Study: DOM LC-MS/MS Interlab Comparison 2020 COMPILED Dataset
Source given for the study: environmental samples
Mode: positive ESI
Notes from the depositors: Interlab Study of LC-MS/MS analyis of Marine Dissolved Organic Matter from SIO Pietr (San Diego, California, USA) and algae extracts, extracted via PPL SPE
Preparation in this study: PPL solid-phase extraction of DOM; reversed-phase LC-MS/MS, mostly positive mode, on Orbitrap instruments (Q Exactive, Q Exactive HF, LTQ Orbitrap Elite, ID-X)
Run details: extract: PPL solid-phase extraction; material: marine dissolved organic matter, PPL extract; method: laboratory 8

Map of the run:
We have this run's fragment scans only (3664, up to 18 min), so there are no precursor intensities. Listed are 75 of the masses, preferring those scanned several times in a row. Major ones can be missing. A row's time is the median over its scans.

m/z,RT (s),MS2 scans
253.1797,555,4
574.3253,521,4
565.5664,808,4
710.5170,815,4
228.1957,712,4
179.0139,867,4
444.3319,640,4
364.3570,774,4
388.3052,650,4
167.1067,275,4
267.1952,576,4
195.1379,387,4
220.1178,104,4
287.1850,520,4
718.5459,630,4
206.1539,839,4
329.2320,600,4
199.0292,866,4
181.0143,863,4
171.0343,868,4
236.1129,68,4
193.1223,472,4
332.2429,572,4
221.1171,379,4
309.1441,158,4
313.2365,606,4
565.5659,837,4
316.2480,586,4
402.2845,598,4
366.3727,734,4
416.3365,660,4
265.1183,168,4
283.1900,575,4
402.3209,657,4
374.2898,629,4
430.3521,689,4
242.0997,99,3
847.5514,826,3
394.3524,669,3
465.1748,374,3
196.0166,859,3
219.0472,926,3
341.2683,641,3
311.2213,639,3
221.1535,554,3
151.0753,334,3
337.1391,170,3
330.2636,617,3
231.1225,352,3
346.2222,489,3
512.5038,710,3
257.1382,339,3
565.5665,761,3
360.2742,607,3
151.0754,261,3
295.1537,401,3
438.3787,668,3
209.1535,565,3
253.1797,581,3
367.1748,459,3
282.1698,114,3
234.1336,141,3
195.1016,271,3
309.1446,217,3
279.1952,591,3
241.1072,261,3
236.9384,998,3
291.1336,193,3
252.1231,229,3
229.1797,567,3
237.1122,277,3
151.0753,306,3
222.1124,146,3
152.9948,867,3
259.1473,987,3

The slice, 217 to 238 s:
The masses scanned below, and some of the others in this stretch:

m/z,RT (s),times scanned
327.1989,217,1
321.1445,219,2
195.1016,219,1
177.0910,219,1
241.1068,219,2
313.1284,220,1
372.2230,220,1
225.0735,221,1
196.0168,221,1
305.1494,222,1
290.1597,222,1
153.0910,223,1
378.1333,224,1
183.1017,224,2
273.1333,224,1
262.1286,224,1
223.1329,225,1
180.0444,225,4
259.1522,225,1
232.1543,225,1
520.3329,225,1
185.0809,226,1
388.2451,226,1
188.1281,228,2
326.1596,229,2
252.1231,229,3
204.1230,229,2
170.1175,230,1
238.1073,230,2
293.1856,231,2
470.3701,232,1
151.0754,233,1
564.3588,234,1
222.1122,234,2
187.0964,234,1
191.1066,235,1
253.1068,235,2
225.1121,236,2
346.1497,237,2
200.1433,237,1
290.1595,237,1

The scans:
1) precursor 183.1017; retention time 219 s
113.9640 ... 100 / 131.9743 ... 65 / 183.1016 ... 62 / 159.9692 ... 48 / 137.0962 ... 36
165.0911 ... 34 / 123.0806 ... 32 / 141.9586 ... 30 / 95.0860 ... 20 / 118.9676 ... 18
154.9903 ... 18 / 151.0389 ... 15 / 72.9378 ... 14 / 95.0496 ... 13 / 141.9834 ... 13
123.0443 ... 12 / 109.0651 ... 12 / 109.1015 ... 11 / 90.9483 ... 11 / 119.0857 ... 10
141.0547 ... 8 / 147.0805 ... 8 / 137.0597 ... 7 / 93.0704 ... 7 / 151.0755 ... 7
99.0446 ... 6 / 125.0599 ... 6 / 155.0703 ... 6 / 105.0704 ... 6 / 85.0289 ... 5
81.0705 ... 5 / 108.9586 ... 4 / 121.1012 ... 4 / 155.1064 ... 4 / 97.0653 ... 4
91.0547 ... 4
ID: C10H15O3+; most likely C10H14O3 as [M+H]+. No structure assigned. Some main peaks are unassigned, so the spectrum may be mixed.

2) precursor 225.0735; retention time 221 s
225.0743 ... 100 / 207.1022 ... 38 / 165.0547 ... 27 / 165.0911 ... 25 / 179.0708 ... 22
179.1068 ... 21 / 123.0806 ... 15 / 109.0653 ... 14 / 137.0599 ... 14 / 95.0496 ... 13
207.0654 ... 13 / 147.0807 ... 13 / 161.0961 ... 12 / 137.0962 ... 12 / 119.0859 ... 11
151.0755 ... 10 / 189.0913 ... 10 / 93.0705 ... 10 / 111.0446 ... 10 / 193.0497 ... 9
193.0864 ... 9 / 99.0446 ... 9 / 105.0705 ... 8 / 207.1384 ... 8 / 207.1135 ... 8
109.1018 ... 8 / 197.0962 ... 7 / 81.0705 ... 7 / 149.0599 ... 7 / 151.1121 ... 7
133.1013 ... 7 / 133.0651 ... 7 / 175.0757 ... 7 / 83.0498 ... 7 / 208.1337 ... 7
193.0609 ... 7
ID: Ion formula probably C9H14NaO5+.

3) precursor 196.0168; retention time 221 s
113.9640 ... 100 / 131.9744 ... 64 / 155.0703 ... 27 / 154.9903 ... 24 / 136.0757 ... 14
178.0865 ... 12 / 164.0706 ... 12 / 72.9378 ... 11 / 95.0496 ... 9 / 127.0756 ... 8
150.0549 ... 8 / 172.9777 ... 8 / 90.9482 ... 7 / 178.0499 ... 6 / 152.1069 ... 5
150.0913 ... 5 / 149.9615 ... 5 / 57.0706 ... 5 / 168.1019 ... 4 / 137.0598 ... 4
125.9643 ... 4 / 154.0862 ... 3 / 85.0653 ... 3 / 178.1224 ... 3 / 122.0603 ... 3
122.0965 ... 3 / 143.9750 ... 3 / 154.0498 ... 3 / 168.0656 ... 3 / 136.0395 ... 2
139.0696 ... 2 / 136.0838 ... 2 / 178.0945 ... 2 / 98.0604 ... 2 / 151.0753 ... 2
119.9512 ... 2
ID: Likely inorganic or metal-containing ion. Estimated probability 0.80.

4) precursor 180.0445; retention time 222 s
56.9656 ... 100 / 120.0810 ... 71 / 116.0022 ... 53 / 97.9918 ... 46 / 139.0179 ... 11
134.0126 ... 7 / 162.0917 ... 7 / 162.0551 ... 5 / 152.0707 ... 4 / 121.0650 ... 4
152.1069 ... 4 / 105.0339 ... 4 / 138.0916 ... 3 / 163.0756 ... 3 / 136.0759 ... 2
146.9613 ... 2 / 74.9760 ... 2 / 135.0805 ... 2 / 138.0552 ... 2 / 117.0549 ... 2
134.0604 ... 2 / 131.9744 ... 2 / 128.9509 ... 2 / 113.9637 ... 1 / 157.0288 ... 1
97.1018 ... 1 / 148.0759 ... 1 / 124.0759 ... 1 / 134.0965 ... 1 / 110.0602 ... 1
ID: Reads as calcium adduct ion (CaC6H10N3O+). Estimated probability 0.77.

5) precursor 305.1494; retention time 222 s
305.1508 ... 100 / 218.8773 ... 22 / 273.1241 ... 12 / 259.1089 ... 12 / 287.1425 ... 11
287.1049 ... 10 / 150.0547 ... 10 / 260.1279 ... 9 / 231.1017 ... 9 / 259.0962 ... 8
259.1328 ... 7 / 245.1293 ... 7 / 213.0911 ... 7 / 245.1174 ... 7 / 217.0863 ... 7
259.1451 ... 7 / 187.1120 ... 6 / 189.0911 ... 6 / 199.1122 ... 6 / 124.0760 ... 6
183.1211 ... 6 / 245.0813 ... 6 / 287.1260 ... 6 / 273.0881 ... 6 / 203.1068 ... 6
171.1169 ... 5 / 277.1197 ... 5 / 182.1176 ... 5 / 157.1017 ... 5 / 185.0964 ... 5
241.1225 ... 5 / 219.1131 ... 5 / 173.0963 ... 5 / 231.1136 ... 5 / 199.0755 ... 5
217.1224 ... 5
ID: Ion formula probably C16H21N2O4+. Estimated probability 0.68.
Peak formulas, by exact mass: 305.1508 C16H21N2O4+ precursor; 277.1197 C14H17N2O4+ loss of C2H4; 273.1241 C15H17N2O3+ loss of CH4O; 260.1279 C15H18NO3+ loss of CH3NO; 259.1451 C15H19N2O2+ loss of CH2O2; 259.1089 C14H15N2O3+ loss of C2H6O; 259.0962 C15H15O4+ loss of CH6N2; 245.1293 C14H17N2O2+ loss of C2H4O2; 245.1174 C15H17O3+ loss of CH4N2O; 245.0813 C14H13O4+ loss of C2H8N2; 231.1136 C13H15N2O2+ loss of C3H6O2; 231.1017 C14H15O3+ loss of C2H6N2O; 219.1131 C12H15N2O2+ loss of C4H6O2; 217.1224 C14H17O2+ loss of C2H4N2O2; 217.0863 C13H13O3+ loss of C3H8N2O; 213.0911 C14H13O2+ loss of C2H8N2O2; 203.1068 C13H15O2+ loss of C3H6N2O2; 199.1122 C14H15O+ loss of C2H6N2O3; 199.0755 C13H11O2+ loss of C3H10N2O2; 189.0911 C12H13O2+ loss of C4H8N2O2; 187.1120 C13H15O+ loss of C3H6N2O3; 185.0964 C13H13O+ loss of C3H8N2O3; 182.1176 C10H16NO2+ loss of C6H5NO2; 173.0963 C12H13O+ loss of C4H8N2O3; 171.1169 C13H15+ loss of C3H6N2O4; 157.1017 C12H13+ loss of C4H8N2O4; 150.0547 C8H8NO2+ loss of C8H13NO2; 124.0760 C7H10NO+ loss of C9H11NO3

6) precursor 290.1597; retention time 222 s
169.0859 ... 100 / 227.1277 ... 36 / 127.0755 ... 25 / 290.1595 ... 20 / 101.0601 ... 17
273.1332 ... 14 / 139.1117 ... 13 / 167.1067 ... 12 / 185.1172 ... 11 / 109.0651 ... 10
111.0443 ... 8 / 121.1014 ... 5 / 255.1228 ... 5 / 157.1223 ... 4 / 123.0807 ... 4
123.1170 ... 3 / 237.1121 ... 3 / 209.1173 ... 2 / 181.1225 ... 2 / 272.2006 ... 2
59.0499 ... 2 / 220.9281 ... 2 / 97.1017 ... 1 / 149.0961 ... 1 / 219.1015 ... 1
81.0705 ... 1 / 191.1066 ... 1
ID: Composition C13H24NO6+; not identified further. Estimated probability 0.99.
Peak formulas, by exact mass: 290.1595 C13H24NO6+ precursor; 273.1332 C13H21O6+ loss of NH3; 255.1228 C13H19O5+ loss of H2O + NH3; 227.1277 C12H19O4+ loss of CH5NO2; 185.1172 C10H17O3+ loss of C3H7NO3; 169.0859 C9H13O3+ loss of C4H11NO3; 167.1067 C10H15O2+ loss of C3H9NO4; 157.1223 C9H17O2+ loss of C4H7NO4; 139.1117 C9H15O+ loss of C4H9NO5; 127.0755 C7H11O2+ loss of C6H13NO4; 121.1014 C9H13+ loss of C4H11NO6; 111.0443 C6H7O2+ loss of C7H17NO4; 109.0651 C7H9O+ loss of C6H15NO5; 101.0601 C5H9O2+ loss of C8H15NO4

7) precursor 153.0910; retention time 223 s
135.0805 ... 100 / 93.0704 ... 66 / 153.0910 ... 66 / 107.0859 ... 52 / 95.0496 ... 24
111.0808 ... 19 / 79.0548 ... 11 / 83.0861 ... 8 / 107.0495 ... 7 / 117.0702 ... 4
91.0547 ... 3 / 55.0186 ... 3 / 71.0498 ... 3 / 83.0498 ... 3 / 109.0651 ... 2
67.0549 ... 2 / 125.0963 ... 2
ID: Composition C9H13O2+; not identified further. Possibly formed in the source. Estimated probability 1.00.
Peak formulas, by exact mass: 153.0910 C9H13O2+ precursor; 135.0805 C9H11O+ loss of H2O; 117.0702 C9H9+ loss of 2 H2O; 111.0808 C7H11O+ loss of C2H2O; 107.0859 C8H11+ loss of CH2O2; 107.0495 C7H7O+ loss of C2H6O; 95.0496 C6H7O+ loss of C3H6O; 93.0704 C7H9+ loss of C2H4O2; 83.0861 C6H11+ loss of C3H2O2; 79.0548 C6H7+ loss of C3H6O2

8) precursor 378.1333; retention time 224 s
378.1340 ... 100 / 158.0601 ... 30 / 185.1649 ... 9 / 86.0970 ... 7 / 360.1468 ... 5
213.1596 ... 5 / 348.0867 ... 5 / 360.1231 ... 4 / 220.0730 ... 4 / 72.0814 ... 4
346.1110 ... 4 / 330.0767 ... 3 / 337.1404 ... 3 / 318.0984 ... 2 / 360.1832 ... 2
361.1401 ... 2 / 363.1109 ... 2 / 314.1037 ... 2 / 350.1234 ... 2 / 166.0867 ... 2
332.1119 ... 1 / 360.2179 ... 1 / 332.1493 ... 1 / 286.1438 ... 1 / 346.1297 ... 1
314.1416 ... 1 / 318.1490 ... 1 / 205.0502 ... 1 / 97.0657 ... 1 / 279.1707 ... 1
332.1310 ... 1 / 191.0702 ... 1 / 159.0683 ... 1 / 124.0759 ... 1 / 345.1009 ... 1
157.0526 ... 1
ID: C22H20NO5+; most likely C22H19NO5 as [M+H]+. No structure assigned. Estimated probability 0.80.
Peak formulas, by exact mass: 378.1340 C22H20NO5+ precursor; 360.1231 C22H18NO4+ loss of H2O; 348.0867 C20H14NO5+ loss of C2H6; 330.0767 C20H12NO4+; 314.1037 C17H16NO5+ loss of C5H4; 220.0730 C12H12O4+•; 205.0502 C11H9O4+ loss of C11H11NO; 191.0702 C11H11O3+ loss of C11H9NO2; 166.0867 C9H12NO2+; 158.0601 C10H8NO+; 97.0657 C6H9O+; 72.0814 C4H10N+

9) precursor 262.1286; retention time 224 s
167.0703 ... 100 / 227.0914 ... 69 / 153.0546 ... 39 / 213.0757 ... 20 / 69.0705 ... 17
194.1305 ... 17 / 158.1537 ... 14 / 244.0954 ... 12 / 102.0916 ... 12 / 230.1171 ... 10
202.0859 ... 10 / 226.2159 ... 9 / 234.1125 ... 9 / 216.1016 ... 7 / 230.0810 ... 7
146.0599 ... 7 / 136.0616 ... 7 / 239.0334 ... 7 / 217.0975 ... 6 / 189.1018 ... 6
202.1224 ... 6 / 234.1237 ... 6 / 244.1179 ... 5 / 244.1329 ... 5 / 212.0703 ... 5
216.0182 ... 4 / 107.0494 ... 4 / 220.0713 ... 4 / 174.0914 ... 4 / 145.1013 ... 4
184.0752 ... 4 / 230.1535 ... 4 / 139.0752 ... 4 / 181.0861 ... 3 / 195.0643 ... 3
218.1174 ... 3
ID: C11H20NO6+; most likely C11H16O6 as [M+NH4]+. No structure assigned. Estimated probability 0.77.
Peak formulas, by exact mass: 244.1179 C11H18NO5+ loss of H2O; 244.0954 C11H16O6+•; 227.0914 C11H15O5+ loss of H2O + NH3; 213.0757 C10H13O5+; 167.0703 C9H11O3+; 153.0546 C8H9O3+; 107.0494 C7H7O+; 69.0705 C5H9+ loss of C6H11NO6

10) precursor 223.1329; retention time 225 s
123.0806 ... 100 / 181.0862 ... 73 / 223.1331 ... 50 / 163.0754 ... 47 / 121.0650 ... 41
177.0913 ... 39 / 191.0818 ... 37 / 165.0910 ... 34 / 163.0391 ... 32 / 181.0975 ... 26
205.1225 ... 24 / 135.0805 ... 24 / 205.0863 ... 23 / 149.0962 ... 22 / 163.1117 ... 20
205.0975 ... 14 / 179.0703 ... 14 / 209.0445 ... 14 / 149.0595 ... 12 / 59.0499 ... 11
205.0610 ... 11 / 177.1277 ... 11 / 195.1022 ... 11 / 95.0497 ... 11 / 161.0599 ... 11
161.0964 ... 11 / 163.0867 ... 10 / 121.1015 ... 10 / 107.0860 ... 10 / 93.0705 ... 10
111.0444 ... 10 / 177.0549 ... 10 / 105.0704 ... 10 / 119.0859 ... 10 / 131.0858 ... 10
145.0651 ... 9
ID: Composition C13H19O3+; not identified further. Estimated probability 0.99.
Peak formulas, by exact mass: 223.1331 C13H19O3+ precursor; 205.1225 C13H17O2+ loss of H2O; 195.1022 C11H15O3+ loss of C2H4; 181.0862 C10H13O3+ loss of C3H6; 179.0703 C10H11O3+ loss of C3H8; 177.1277 C12H17O+ loss of CH2O2; 177.0913 C11H13O2+ loss of C2H6O; 165.0910 C10H13O2+ loss of C3H6O; 163.1117 C11H15O+ loss of C2H4O2; 163.0754 C10H11O2+ loss of C3H8O; 161.0964 C11H13O+ loss of C2H6O2; 161.0599 C10H9O2+; 149.0962 C10H13O+ loss of C3H6O2; 149.0595 C9H9O2+ loss of C4H10O; 145.0651 C10H9O+; 135.0805 C9H11O+ loss of C4H8O2; 131.0858 C10H11+ loss of C3H8O3; 123.0806 C8H11O+ loss of C5H8O2; 121.1015 C9H13+ loss of C4H6O3; 121.0650 C8H9O+ loss of C5H10O2; 119.0859 C9H11+ loss of C4H8O3; 111.0444 C6H7O2+ loss of C7H12O; 107.0860 C8H11+ loss of C5H8O3; 105.0704 C8H9+ loss of C5H10O3; 95.0497 C6H7O+ loss of C7H12O2; 93.0705 C7H9+ loss of C6H10O3; 59.0499 C3H7O+ loss of C10H12O2

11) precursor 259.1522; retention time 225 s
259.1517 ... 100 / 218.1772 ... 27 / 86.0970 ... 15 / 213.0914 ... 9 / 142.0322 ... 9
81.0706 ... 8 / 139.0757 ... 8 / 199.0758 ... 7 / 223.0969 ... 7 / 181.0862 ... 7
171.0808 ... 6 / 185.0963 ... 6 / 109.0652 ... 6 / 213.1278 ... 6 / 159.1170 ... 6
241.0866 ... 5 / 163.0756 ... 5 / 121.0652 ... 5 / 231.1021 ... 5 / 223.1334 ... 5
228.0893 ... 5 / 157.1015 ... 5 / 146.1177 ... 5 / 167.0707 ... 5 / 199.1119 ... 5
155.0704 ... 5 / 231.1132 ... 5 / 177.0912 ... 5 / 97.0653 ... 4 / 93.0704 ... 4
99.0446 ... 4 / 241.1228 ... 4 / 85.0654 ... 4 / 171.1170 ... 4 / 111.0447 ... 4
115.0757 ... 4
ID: By mass alone: 171.1170 C13H15+, 159.1170 C12H15+, 157.1015 C12H13+, 155.0704 C8H11O3+, 93.0704 C7H9+, 86.0970 C5H12N+. Commonly read as 86.0970 (leucine or isoleucine immonium), though other structures fit.

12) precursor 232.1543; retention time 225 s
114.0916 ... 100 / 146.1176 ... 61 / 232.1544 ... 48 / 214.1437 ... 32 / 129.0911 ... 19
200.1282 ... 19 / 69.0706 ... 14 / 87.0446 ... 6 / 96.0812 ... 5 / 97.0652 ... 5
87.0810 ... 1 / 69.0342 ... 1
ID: Composition C11H22NO4+; not identified further. Estimated probability 1.00.
Peak formulas, by exact mass: 232.1544 C11H22NO4+ precursor; 214.1437 C11H20NO3+ loss of H2O; 200.1282 C10H18NO3+ loss of CH4O; 146.1176 C7H16NO2+ loss of C4H6O2; 129.0911 C7H13O2+ loss of C4H9NO2; 114.0916 C6H12NO+ loss of C5H10O3; 97.0652 C6H9O+ loss of C5H13NO3; 96.0812 C6H10N+ loss of C5H12O4; 87.0446 C4H7O2+ loss of C7H15NO2; 69.0706 C5H9+ loss of C6H13NO4

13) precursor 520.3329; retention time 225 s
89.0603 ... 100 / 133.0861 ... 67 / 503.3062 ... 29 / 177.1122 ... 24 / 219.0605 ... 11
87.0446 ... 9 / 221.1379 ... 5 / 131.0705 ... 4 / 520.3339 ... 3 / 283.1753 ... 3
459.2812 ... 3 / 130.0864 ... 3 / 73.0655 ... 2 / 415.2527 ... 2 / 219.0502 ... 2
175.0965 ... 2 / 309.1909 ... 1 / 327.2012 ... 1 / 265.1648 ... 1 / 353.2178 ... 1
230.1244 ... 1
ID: undecaethylene glycol, C22H46O12, [M+NH4]+, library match (level 2). SMILES OCCOCCOCCOCCOCCOCCOCCOCCOCCOCCOCCO.
Peak formulas, by exact mass: 520.3339 C22H50NO12+ precursor; 503.3062 C22H47O12+ loss of NH3; 221.1379 C10H21O5+ (piece *CCOCCOCCOCCOCCO); 177.1122 C8H17O4+ (piece *CCOCCOCCOCCO); 175.0965 C8H15O4+; 133.0861 C6H13O3+ (piece *CCOCCOCCO); 131.0705 C6H11O3+; 89.0603 C4H9O2+ (piece *CCOCCO); 87.0446 C4H7O2+; 73.0655 C4H9O+

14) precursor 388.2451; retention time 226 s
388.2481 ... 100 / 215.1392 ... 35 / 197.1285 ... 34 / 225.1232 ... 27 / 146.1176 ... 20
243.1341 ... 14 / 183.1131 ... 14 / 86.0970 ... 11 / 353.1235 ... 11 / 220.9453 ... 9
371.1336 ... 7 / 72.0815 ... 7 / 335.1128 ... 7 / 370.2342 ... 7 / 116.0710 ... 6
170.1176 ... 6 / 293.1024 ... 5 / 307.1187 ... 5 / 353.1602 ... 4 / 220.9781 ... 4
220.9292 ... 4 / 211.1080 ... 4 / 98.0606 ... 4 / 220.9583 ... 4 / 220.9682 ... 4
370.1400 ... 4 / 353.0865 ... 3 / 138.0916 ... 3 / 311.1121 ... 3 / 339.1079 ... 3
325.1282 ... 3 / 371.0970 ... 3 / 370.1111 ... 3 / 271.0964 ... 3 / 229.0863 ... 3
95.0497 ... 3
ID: Tentative formulas, best first: C18H34N3O6+ 0.37. By mass alone: 170.1176 C9H16NO2+, 146.1176 C7H16NO2+, 138.0916 C8H12NO+, 116.0710 C5H10NO2+, 98.0606 C5H8NO+, 95.0497 C6H7O+, 86.0970 C5H12N+. Commonly read as 86.0970 (leucine or isoleucine immonium), though other structures fit.

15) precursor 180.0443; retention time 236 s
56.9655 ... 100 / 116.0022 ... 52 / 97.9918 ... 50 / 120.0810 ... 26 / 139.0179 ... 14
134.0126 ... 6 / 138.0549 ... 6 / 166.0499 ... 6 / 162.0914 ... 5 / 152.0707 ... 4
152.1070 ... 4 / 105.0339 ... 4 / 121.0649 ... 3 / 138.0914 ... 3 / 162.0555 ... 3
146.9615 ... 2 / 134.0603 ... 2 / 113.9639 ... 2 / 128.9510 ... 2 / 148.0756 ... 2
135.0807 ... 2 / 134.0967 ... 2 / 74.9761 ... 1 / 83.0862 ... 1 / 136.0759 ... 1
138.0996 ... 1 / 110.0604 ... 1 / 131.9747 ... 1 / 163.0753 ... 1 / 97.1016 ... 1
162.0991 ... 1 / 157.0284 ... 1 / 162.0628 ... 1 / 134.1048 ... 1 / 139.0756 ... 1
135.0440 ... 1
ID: Reads as calcium adduct ion (CaC6H10N3O+). Estimated probability 0.77.

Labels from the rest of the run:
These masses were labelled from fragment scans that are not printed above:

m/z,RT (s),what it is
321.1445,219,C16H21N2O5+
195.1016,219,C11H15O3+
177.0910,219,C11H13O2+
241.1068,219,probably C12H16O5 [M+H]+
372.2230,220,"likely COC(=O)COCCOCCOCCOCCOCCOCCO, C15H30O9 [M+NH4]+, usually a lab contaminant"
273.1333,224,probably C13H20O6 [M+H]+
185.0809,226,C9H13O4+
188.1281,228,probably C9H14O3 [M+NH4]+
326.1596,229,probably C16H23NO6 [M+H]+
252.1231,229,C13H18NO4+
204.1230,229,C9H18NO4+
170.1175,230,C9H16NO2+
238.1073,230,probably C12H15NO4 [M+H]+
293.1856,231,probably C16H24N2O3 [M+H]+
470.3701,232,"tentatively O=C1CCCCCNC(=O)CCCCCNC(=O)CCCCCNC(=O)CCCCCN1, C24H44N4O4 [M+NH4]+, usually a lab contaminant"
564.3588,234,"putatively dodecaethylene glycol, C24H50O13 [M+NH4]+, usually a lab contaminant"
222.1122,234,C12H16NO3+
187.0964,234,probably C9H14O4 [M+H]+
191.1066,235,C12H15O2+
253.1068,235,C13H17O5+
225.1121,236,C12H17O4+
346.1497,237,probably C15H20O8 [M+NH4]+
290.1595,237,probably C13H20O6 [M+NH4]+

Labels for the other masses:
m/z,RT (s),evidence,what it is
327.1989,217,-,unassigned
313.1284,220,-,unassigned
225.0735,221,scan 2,tentatively C9H14NaO5+
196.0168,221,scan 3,probably an inorganic or metal-containing ion
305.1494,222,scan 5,tentatively C16H21N2O4+
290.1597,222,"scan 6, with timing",probably [M+NH4]+ of the molecule that gives 273.1333 (C13H20O6)
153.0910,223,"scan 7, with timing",probably [M+H-H2O]+ of the molecule that gives 188.1281 (C9H14O3)
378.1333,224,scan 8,probably C22H19NO5 [M+H]+
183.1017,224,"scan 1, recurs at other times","probably C10H14O3 [M+H]+ (the spectrum may be mixed) (perhaps background, or a peak's tail)"
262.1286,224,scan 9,probably C11H16O6 [M+NH4]+
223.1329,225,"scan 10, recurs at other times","C13H19O3+ (perhaps background, or a peak's tail)"
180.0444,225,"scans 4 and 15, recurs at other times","probably a calcium adduct ion (perhaps background, or a peak's tail)"
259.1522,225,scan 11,unassigned
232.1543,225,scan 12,C11H22NO4+
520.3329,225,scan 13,"putatively undecaethylene glycol, C22H46O12 [M+NH4]+, usually a lab contaminant"
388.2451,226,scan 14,unassigned
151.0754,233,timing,probably [M+H-2H2O]+ of the molecule that gives 187.0964 (C9H14O4)
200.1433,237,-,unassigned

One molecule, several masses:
- At 224 s, 2 masses probably come from one molecule, C13H20O6: 273.1333 [M+H]+ and 290.1597 [M+NH4]+.
- At 228 s, 2 masses probably come from one molecule, C9H14O3: 188.1281 [M+NH4]+ and 153.0910 [M+H-H2O]+.
- At 234 s, 2 masses probably come from one molecule, C9H14O4: 187.0964 [M+H]+ and 151.0754 [M+H-2H2O]+.